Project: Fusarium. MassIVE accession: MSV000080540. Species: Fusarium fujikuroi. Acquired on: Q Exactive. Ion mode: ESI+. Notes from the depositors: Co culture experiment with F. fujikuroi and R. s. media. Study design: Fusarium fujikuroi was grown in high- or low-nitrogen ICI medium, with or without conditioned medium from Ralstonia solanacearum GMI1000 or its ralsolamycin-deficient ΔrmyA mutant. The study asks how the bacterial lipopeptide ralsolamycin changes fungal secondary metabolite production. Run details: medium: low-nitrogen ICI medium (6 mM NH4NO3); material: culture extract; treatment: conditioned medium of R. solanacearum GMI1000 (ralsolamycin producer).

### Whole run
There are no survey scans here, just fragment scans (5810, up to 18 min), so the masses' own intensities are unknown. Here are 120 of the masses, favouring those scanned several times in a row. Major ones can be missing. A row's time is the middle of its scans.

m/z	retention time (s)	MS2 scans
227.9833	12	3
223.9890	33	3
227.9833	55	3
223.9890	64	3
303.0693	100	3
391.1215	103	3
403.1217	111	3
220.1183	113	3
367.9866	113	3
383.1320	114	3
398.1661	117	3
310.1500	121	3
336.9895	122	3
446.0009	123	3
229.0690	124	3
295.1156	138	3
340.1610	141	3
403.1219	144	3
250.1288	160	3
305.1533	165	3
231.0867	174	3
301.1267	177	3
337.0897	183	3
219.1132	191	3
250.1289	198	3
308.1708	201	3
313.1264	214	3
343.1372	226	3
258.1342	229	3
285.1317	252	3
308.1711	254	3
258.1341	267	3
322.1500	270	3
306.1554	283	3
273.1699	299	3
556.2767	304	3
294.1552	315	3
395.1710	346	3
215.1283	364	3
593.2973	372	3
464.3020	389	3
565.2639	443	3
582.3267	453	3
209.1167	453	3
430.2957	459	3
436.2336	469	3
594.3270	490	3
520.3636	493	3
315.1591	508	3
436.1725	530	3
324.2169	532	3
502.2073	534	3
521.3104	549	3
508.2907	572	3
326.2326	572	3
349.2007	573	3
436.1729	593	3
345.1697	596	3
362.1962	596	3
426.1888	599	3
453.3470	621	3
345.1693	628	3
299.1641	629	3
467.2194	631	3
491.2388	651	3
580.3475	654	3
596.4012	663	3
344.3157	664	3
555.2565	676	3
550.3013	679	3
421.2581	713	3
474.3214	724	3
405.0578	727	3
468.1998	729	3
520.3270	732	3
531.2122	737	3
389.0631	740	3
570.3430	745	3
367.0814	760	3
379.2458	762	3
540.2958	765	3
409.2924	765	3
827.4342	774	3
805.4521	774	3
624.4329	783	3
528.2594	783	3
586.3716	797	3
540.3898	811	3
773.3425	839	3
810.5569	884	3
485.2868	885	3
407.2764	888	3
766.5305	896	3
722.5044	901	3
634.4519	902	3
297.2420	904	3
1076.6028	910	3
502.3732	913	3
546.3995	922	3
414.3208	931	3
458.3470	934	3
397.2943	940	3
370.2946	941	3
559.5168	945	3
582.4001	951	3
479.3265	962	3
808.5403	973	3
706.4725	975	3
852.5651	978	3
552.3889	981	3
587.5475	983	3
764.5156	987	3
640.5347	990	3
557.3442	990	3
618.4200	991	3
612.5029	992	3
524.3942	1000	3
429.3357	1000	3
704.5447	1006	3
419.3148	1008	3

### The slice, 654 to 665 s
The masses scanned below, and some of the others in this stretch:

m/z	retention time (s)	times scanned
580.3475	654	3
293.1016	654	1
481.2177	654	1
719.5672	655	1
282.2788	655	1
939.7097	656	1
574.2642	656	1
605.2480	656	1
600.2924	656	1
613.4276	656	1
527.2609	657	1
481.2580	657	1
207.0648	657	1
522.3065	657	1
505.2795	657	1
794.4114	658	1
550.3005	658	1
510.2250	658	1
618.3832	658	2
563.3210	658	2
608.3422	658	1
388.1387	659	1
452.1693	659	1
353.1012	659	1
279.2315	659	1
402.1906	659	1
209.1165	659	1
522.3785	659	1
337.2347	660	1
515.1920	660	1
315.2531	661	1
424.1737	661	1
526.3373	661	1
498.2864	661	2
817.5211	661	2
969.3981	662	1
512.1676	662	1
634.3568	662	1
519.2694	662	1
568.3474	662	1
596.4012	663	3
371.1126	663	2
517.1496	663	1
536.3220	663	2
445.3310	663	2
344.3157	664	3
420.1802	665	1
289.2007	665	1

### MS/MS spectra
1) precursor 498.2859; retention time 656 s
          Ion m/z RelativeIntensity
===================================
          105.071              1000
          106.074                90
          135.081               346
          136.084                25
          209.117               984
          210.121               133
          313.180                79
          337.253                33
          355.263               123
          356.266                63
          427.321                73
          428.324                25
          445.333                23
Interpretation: Tentative composition C29H40NO6+. Likely class: Benzene and substituted derivatives.
Annotated peaks: 105.071 C8H9+; 209.117 C12H17O3+; 313.180 C20H25O3+; 355.263 C24H35O2+

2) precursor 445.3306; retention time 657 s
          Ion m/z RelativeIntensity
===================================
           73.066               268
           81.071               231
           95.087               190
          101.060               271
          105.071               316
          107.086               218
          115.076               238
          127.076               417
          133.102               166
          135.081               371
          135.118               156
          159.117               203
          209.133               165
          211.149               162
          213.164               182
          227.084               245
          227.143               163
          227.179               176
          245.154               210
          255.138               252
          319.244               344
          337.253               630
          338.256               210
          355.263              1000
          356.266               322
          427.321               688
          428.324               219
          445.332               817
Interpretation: Tentative composition C28H45O4+. Likely class: Steroids and steroid derivatives.
Possible structures for C28H48O6 [M+H-2H2O]+ (probability): CCC(O)COC(=O)CCC(C)C1CCC2C3C(O)CC4CC(O)CCC4(C)C3CC(O)C12C (7%); CC(O)C(C)OC(=O)CCC(C)C1CCC2C3C(O)CC4CC(O)CCC4(C)C3CC(O)C12C (7%); CCC(CO)OC(=O)CCC(C)C1CCC2C3C(O)CC4CC(O)CCC4(C)C3CC(O)C12C (5%); something else (81%)
Annotated peaks: 73.066 C4H9O+; 81.071 C6H9+; 95.087 C7H11+; 101.060 C5H9O2+; 105.071 C8H9+; 107.086 C8H11+; 115.076 C6H11O2+; 127.076 C7H11O2+; 133.102 C10H13+; 135.118 C10H15+; 159.117 C12H15+; 209.133 C16H17+; 211.149 C16H19+; 213.164 C16H21+; 227.143 C16H19O+; 227.179 C17H23+; 245.154 C16H21O2+; 355.263 C24H35O2+ (C4H10O2 lost); 427.321 C28H43O3+ (H2O lost); 445.332 C28H45O4+ precursor

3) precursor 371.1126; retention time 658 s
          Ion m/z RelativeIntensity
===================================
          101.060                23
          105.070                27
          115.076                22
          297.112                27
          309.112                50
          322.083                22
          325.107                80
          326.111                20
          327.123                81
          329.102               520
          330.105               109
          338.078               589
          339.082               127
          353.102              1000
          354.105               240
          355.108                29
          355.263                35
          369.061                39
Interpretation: Likely formula C20H18O7 ([M+H]+, ion C20H19O7+).
Annotated peaks: 309.112 C19H17O4+ (CH2O3 lost); 325.107 C19H17O5+ (CH2O2 lost); 327.123 C19H19O5+ (CO2 lost); 329.102 C18H17O6+ (C2H2O lost); 338.078 C19H14O6+•; 353.102 C20H17O6+ (H2O lost)

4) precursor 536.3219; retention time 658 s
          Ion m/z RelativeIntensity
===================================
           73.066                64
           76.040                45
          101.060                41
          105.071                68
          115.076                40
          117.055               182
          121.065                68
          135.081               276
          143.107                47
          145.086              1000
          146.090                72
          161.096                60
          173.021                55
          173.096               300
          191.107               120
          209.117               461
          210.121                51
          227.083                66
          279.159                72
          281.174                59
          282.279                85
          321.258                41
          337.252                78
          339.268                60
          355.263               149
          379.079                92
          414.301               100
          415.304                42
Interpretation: Likely formula C29H42O8 ([M+NH4]+, ion C29H46NO8+). Likely class: Benzene and substituted derivatives.
Annotated peaks: 73.066 C4H9O+; 101.060 C5H9O2+; 105.071 C8H9+; 117.055 C5H9O3+; 143.107 C8H15O2+; 145.086 C7H13O3+; 161.096 C11H13O+; 173.096 C12H13O+; 191.107 C12H15O2+; 209.117 C12H17O3+; 279.159 C16H23O4+; 282.279 C18H36NO+; 321.258 C24H33+; 337.252 C24H33O+; 339.268 C24H35O+; 355.263 C24H35O2+; 414.301 C26H40NO3+

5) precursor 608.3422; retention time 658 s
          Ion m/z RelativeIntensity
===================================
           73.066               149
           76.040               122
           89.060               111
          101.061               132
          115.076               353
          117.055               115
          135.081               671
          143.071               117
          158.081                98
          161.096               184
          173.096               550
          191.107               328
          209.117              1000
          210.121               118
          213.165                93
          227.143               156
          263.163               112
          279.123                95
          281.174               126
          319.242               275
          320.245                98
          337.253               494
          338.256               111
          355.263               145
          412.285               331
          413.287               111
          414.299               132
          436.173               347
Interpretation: Ranked ion formulas (unconfirmed): C32H50NO10+ 0.60. If C32H50NO10+: fragments: 412.285 C26H38NO3+, 355.263 C24H35O2+, 337.253 C24H33O+, 319.242 C24H31+, 281.174 C16H25O4+, 279.123 C15H19O5+, 227.143 C16H19O+, 213.165 C16H21+, 209.117 C12H17O3+, 191.107 C12H15O2+, 173.096 C12H13O+, 161.096 C11H13O+, 158.081 C7H12NO3+, 143.071 C7H11O3+, 117.055 C5H9O3+, 115.076 C6H11O2+, 101.061 C5H9O2+, 89.060 C4H9O2+, 73.066 C4H9O+.

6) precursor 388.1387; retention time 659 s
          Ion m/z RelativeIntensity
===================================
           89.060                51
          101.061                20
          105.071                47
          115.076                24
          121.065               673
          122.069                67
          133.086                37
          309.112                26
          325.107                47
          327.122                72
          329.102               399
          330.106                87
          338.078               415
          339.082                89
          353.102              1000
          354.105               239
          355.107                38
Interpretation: Comes out with scan 3, and the two masses fit one molecule, C20H18O7, as [M+H]+ there and [M+NH4]+ here. The ion is then C20H22NO7+.
Annotated peaks: 89.060 C4H9O2+; 105.071 C8H9+; 325.107 C19H17O5+ (CH5NO2 lost); 327.122 C19H19O5+ (CH3NO2 lost); 329.102 C18H17O6+ (C2H5NO lost); 338.078 C19H14O6+•; 353.102 C20H17O6+ (H2O + NH3 lost)

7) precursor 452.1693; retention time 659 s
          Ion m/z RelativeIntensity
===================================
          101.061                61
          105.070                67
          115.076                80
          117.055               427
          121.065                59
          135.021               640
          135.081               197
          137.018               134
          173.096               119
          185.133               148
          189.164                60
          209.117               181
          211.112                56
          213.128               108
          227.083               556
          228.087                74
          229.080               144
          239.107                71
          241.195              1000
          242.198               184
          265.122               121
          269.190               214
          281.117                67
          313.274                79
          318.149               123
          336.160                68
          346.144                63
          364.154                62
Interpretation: Fragments with one fitting formula: 117.055 C5H9O3+, 115.076 C6H11O2+, 105.070 C8H9+, 101.061 C5H9O2+.

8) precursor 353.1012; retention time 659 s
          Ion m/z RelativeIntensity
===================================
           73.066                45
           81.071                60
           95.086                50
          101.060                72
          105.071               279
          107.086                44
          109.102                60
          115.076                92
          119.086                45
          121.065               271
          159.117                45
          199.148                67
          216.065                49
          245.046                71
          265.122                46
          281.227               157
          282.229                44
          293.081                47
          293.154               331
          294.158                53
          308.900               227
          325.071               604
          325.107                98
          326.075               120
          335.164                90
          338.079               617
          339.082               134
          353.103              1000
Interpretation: Appears at about the same time as scan 3, and together they fit one molecule, C20H18O7, as [M+H]+ there and [M+H-H2O]+ here. The ion is then C20H17O6+.
Annotated peaks: 73.066 C4H9O+; 81.071 C6H9+; 101.060 C5H9O2+; 105.071 C8H9+; 107.086 C8H11+; 119.086 C9H11+; 245.046 C13H9O5+; 265.122 C18H17O2+ (C2O4 lost); 293.081 C18H13O4+ (C2H4O2 lost); 325.071 C18H13O6+ (C2H4 lost); 325.107 C19H17O5+ (CO lost); 338.079 C19H14O6+•; 353.103 C20H17O6+ precursor

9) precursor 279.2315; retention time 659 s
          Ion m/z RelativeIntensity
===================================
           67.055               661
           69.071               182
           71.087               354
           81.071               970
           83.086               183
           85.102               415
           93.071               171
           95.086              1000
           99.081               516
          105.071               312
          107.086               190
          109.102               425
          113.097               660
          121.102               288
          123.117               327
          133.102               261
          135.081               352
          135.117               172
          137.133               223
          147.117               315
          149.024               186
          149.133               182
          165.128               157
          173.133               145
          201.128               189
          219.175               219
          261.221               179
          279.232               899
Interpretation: The ion is C18H31O2+. Likely class: Fatty Acyls.
Annotated peaks: 67.055 C5H7+; 69.071 C5H9+; 71.087 C5H11+; 81.071 C6H9+; 83.086 C6H11+; 85.102 C6H13+; 93.071 C7H9+; 95.086 C7H11+; 99.081 C6H11O+; 105.071 C8H9+; 107.086 C8H11+; 109.102 C8H13+; 113.097 C7H13O+; 121.102 C9H13+; 123.117 C9H15+; 133.102 C10H13+; 135.117 C10H15+; 137.133 C10H17+; 147.117 C11H15+; 149.133 C11H17+; 165.128 C11H17O+; 219.175 C15H23O+ (C3H8O lost); 261.221 C18H29O+ (H2O lost); 279.232 C18H31O2+ precursor

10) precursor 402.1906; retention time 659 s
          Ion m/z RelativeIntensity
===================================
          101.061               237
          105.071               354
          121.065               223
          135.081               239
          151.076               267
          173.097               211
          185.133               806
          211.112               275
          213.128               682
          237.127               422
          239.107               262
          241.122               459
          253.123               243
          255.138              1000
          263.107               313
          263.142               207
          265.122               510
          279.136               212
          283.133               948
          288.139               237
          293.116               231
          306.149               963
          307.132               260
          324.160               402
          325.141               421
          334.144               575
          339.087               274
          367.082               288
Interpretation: Likely formula C22H27NO6 ([M+H]+, ion C22H28NO6+).
Annotated peaks: 101.061 C5H9O2+; 105.071 C8H9+; 151.076 C9H11O2+; 173.097 C12H13O+; 185.133 C14H17+; 211.112 C15H15O+; 213.128 C15H17O+; 237.127 C17H17O+; 239.107 C16H15O2+; 241.122 C16H17O2+; 253.123 C17H17O2+; 255.138 C17H19O2+; 265.122 C18H17O2+; 283.133 C18H19O3+; 288.139 C20H18NO+; 306.149 C20H20NO2+; 324.160 C20H22NO3+ (C2H6O3 lost); 334.144 C21H20NO3+

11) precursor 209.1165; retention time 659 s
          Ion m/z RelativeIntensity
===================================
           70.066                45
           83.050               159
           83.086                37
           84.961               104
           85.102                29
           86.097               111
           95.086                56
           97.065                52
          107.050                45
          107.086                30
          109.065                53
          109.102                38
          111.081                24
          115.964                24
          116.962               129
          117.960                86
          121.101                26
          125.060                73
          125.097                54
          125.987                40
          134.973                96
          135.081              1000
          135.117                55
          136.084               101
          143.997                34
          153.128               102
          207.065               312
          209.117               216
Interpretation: Fragments with one fitting formula: 135.117 C10H15+, 125.097 C8H13O+, 125.060 C7H9O2+, 109.065 C7H9O+, 97.065 C6H9O+, 95.086 C7H11+, 86.097 C5H12N+, 83.050 C5H7O+.

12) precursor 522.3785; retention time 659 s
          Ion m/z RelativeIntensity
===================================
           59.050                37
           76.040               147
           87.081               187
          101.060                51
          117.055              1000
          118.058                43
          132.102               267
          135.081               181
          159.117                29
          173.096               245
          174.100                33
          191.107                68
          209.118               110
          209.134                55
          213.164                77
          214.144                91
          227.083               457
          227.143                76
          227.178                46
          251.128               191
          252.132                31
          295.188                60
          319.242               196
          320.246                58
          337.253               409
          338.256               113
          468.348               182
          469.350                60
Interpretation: [M+H]+ of C30H51NO6; a weak lead is COC(=O)C(NC(=O)CCC(C)C1CCC2C3C(O)CC4CC(O)CCC4(C)C3CC(O)C12C)C(C)C or something close to it. Likely class: Steroids and steroid derivatives.
Annotated peaks: 76.040 C2H6NO2+; 87.081 C5H11O+; 101.060 C5H9O2+; 117.055 C5H9O3+; 132.102 C6H14NO2+; 173.096 C12H13O+; 191.107 C12H15O2+; 209.118 C12H17O3+; 209.134 C16H17+; 213.164 C16H21+; 214.144 C11H20NO3+; 227.143 C16H19O+; 251.128 C14H19O4+; 468.348 C30H46NO3+ (3 H2O lost)

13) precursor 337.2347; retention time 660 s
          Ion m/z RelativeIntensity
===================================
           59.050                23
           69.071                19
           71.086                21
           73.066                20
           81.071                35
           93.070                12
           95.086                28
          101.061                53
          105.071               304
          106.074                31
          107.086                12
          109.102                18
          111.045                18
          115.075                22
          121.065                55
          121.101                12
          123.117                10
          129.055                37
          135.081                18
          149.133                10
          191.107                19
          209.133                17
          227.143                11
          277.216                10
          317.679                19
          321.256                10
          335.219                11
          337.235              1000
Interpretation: Likely formula C18H34O4 ([M+Na]+, ion C18H34NaO4+).
Annotated peaks: 59.050 C3H7O+; 69.071 C5H9+; 71.086 C5H11+; 73.066 C4H9O+; 81.071 C6H9+; 95.086 C7H11+; 101.061 C5H9O2+; 105.071 C8H9+; 109.102 C8H13+; 111.045 C6H7O2+; 115.075 C6H11O2+; 129.055 C6H9O3+; 337.235 C18H34NaO4+ precursor

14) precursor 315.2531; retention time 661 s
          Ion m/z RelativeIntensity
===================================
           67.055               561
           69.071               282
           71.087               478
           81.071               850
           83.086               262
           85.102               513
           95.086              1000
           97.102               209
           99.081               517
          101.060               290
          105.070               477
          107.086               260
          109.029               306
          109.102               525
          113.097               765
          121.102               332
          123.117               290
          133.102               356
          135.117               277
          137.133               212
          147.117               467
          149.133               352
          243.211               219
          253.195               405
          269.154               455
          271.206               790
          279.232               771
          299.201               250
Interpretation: Elutes with scan 13, and together they fit one molecule, C18H34O4, as [M+Na]+ there and [M+H]+ here. So this ion is probably C18H35O4+.
Annotated peaks: 67.055 C5H7+; 69.071 C5H9+; 71.087 C5H11+; 81.071 C6H9+; 83.086 C6H11+; 85.102 C6H13+; 95.086 C7H11+; 97.102 C7H13+; 99.081 C6H11O+; 101.060 C5H9O2+; 105.070 C8H9+; 107.086 C8H11+; 109.029 C6H5O2+; 109.102 C8H13+; 113.097 C7H13O+; 121.102 C9H13+; 123.117 C9H15+; 133.102 C10H13+; 135.117 C10H15+; 137.133 C10H17+; 147.117 C11H15+; 149.133 C11H17+; 243.211 C18H27+; 279.232 C18H31O2+ (2 H2O lost)

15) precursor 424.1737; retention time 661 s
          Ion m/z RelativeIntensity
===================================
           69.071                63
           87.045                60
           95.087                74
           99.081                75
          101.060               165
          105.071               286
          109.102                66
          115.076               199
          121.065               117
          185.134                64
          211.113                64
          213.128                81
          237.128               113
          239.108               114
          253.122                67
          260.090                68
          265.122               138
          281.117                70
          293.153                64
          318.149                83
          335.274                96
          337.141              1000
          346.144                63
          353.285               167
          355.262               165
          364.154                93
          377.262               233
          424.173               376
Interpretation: Elutes with scan 10, and the two masses fit one molecule, C22H27NO6, as [M+H]+ there and [M+Na]+ here. Going by this scan only: Fragments with one fitting formula: 115.076 C6H11O2+, 109.102 C8H13+, 105.071 C8H9+, 101.060 C5H9O2+, 99.081 C6H11O+, 95.087 C7H11+.

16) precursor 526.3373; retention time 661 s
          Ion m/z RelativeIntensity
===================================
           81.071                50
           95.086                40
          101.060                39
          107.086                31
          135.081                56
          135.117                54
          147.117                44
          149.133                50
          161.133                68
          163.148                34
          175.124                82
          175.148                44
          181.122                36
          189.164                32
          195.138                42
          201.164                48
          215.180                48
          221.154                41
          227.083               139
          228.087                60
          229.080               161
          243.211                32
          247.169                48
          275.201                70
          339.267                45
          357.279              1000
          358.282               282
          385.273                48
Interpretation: Fragments with one fitting formula: 161.133 C12H17+, 149.133 C11H17+, 135.117 C10H15+.

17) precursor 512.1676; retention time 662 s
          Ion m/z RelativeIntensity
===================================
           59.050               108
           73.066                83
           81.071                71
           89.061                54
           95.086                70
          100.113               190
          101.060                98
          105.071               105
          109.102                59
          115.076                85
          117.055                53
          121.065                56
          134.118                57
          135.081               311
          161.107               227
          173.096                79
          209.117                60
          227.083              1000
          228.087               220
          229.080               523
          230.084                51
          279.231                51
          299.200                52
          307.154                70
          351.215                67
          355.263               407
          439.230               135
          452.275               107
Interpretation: Likely formula C25H31NO8 ([M+K]+, ion C25H31KNO8+). This ion alone may not settle the call.
Annotated peaks: 59.050 C3H7O+; 73.066 C4H9O+; 81.071 C6H9+; 89.061 C4H9O2+; 95.086 C7H11+; 100.113 C6H14N+; 101.060 C5H9O2+; 105.071 C8H9+; 109.102 C8H13+; 115.076 C6H11O2+; 117.055 C5H9O3+; 134.118 C6H16NO2+; 173.096 C12H13O+; 209.117 C12H17O3+; 227.083 C13H16KO+; 299.200 C20H27O2+; 307.154 C17H23O5+

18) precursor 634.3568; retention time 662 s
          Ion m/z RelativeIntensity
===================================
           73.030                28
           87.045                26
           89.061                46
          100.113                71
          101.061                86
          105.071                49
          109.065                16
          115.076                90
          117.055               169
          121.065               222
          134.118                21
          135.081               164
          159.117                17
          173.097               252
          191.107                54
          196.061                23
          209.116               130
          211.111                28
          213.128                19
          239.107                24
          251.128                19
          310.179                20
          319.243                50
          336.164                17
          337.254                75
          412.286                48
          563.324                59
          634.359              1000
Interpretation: Ranked ion formulas (unconfirmed): C34H52NO10+ 0.43. Fragments with one fitting formula: 159.117 C12H15+, 134.118 C6H16NO2+, 117.055 C5H9O3+, 115.076 C6H11O2+, 109.065 C7H9O+, 105.071 C8H9+, 101.061 C5H9O2+, 100.113 C6H14N+, 89.061 C4H9O2+, 87.045 C4H7O2+, 73.030 C3H5O2+. Often a marker: 89.061 (polyethylene glycol unit); isomers are possible.

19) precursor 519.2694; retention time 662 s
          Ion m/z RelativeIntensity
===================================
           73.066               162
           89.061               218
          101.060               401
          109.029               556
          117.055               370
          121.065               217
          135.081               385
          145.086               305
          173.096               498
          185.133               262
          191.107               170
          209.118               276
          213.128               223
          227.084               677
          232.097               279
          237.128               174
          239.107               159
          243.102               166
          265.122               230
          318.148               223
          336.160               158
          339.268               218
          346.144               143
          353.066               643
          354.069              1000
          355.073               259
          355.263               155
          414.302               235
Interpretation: Fragments with one fitting formula: 117.055 C5H9O3+, 109.029 C6H5O2+, 101.060 C5H9O2+, 89.061 C4H9O2+, 73.066 C4H9O+. Often a marker: 89.061 (polyethylene glycol unit); isomers are possible.

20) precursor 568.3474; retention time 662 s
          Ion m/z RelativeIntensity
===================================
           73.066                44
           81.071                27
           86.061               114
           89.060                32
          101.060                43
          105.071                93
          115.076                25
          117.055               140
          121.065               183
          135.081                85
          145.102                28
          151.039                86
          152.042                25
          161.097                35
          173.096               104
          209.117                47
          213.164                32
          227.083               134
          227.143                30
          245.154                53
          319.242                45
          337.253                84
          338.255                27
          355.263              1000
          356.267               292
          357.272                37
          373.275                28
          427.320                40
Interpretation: Fragments with one fitting formula: 117.055 C5H9O3+, 105.071 C8H9+, 86.061 C4H8NO+.

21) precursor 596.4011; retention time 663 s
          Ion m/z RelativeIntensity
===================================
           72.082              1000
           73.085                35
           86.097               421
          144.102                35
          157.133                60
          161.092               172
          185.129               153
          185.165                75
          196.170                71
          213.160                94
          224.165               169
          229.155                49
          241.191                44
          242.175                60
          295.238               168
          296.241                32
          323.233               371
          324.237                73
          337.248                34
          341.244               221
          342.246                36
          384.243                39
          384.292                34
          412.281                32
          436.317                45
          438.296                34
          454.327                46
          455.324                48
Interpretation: Likely formula C30H53N5O7 ([M+H]+, ion C30H54N5O7+). A better scan would help confirm this.
Annotated peaks: 72.082 C4H10N+; 86.097 C5H12N+; 157.133 C8H17N2O+; 161.092 C6H13N2O3+; 185.129 C9H17N2O2+; 185.165 C10H21N2O+; 196.170 C12H22NO+; 213.160 C11H21N2O2+; 224.165 C13H22NO2+; 229.155 C11H21N2O3+; 241.191 C13H25N2O2+; 242.175 C13H24NO3+; 295.238 C17H31N2O2+; 323.233 C18H31N2O3+; 341.244 C18H33N2O4+; 436.317 C24H42N3O4+; 455.324 C23H43N4O5+

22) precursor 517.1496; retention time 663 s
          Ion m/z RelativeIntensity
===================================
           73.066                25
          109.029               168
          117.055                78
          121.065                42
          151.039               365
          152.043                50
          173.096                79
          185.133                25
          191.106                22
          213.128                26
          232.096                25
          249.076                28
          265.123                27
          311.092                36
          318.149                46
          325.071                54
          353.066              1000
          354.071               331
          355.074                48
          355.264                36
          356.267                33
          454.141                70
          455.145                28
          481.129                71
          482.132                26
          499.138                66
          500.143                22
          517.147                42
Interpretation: Likely formula C29H24O9 ([M+H]+, ion C29H25O9+).
Annotated peaks: 109.029 C6H5O2+; 117.055 C5H9O3+; 151.039 C8H7O3+; 173.096 C12H13O+; 325.071 C18H13O6+; 353.066 C19H13O7+; 481.129 C29H21O7+ (2 H2O lost); 499.138 C29H23O8+ (H2O lost); 517.147 C29H25O9+ precursor

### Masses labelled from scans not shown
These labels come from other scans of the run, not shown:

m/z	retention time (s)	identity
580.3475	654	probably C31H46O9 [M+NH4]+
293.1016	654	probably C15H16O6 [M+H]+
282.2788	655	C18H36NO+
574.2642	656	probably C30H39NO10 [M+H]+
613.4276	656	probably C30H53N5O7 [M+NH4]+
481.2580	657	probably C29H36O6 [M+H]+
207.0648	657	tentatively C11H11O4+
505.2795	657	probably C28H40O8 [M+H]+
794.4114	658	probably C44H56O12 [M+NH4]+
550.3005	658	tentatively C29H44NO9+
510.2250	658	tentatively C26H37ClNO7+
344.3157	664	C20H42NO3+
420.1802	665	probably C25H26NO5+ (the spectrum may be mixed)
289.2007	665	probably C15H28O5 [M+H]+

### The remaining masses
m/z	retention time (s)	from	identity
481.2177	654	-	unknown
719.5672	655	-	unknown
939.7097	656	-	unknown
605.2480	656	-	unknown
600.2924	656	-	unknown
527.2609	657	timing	probably [M+Na]+ of the molecule that gives 505.2795 (C28H40O8)
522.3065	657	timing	probably [M+NH4]+ of the molecule that gives 505.2795 (C28H40O8)
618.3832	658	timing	probably [M+Na]+ of the molecule that gives 596.4012 (C30H53N5O7)
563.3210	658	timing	probably [M+H]+ of the molecule that gives 580.3475 (C31H46O9)
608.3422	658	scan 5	unknown
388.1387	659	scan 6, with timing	probably [M+NH4]+ of the molecule that gives 371.1126 (C20H18O7)
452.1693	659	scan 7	unknown
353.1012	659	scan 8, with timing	probably [M+H-H2O]+ of the molecule that gives 371.1126 (C20H18O7)
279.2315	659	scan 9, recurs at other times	C18H31O2+ (perhaps background, or a peak's tail)
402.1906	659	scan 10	probably C22H27NO6 [M+H]+
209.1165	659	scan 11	unknown
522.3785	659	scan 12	tentatively COC(=O)C(NC(=O)CCC(C)C1CCC2C3C(O)CC4CC(O)CCC4(C)C3CC(O)C12C)C(C)C or an isomer, C30H51NO6 [M+H]+
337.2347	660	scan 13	probably C18H34O4 [M+Na]+
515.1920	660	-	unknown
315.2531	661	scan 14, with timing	probably [M+H]+ of the molecule that gives 337.2347 (C18H34O4)
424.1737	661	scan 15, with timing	probably [M+Na]+ of the molecule that gives 402.1906 (C22H27NO6)
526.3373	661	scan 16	unknown
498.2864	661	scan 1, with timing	probably [M+NH4]+ of the molecule that gives 481.2580 (C29H36O6)
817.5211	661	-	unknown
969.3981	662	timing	probably [2M+Na]+ of the molecule that gives 512.1676 (C25H31NO8)
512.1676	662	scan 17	probably C25H31NO8 [M+K]+
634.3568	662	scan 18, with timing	probably [M+K]+ of the molecule that gives 596.4012 (C30H53N5O7)
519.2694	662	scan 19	unknown
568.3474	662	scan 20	unknown
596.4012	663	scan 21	probably C30H53N5O7 [M+H]+
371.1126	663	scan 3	probably C20H18O7 [M+H]+
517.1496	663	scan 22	probably C29H24O9 [M+H]+
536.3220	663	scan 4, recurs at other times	probably C29H42O8 [M+NH4]+ (perhaps background, or a peak's tail)
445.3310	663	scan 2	tentatively C28H45O4+

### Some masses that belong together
- At 654 s, 2 masses probably come from one molecule, C31H46O9: 580.3475 [M+NH4]+ and 563.3210 [M+H]+.
- At 657 s, 2 masses probably come from one molecule, C29H36O6: 481.2580 [M+H]+ and 498.2864 [M+NH4]+.
- At 657 s, 3 masses probably come from one molecule, C28H40O8: 505.2795 [M+H]+, 527.2609 [M+Na]+ and 522.3065 [M+NH4]+.
- At 659 s, 2 masses probably come from one molecule, C22H27NO6: 402.1906 [M+H]+ and 424.1737 [M+Na]+.
- At 660 s, 2 masses probably come from one molecule, C18H34O4: 337.2347 [M+Na]+ and 315.2531 [M+H]+.
- At 662 s, 2 masses probably come from one molecule, C25H31NO8: 512.1676 [M+K]+ and 969.3981 [2M+Na]+.
- At 663 s, 3 masses probably come from one molecule, C30H53N5O7: 596.4012 [M+H]+, 618.3832 [M+Na]+ and 634.3568 [M+K]+.
- At 663 s, 3 masses probably come from one molecule, C20H18O7: 371.1126 [M+H]+, 388.1387 [M+NH4]+ and 353.1012 [M+H-H2O]+.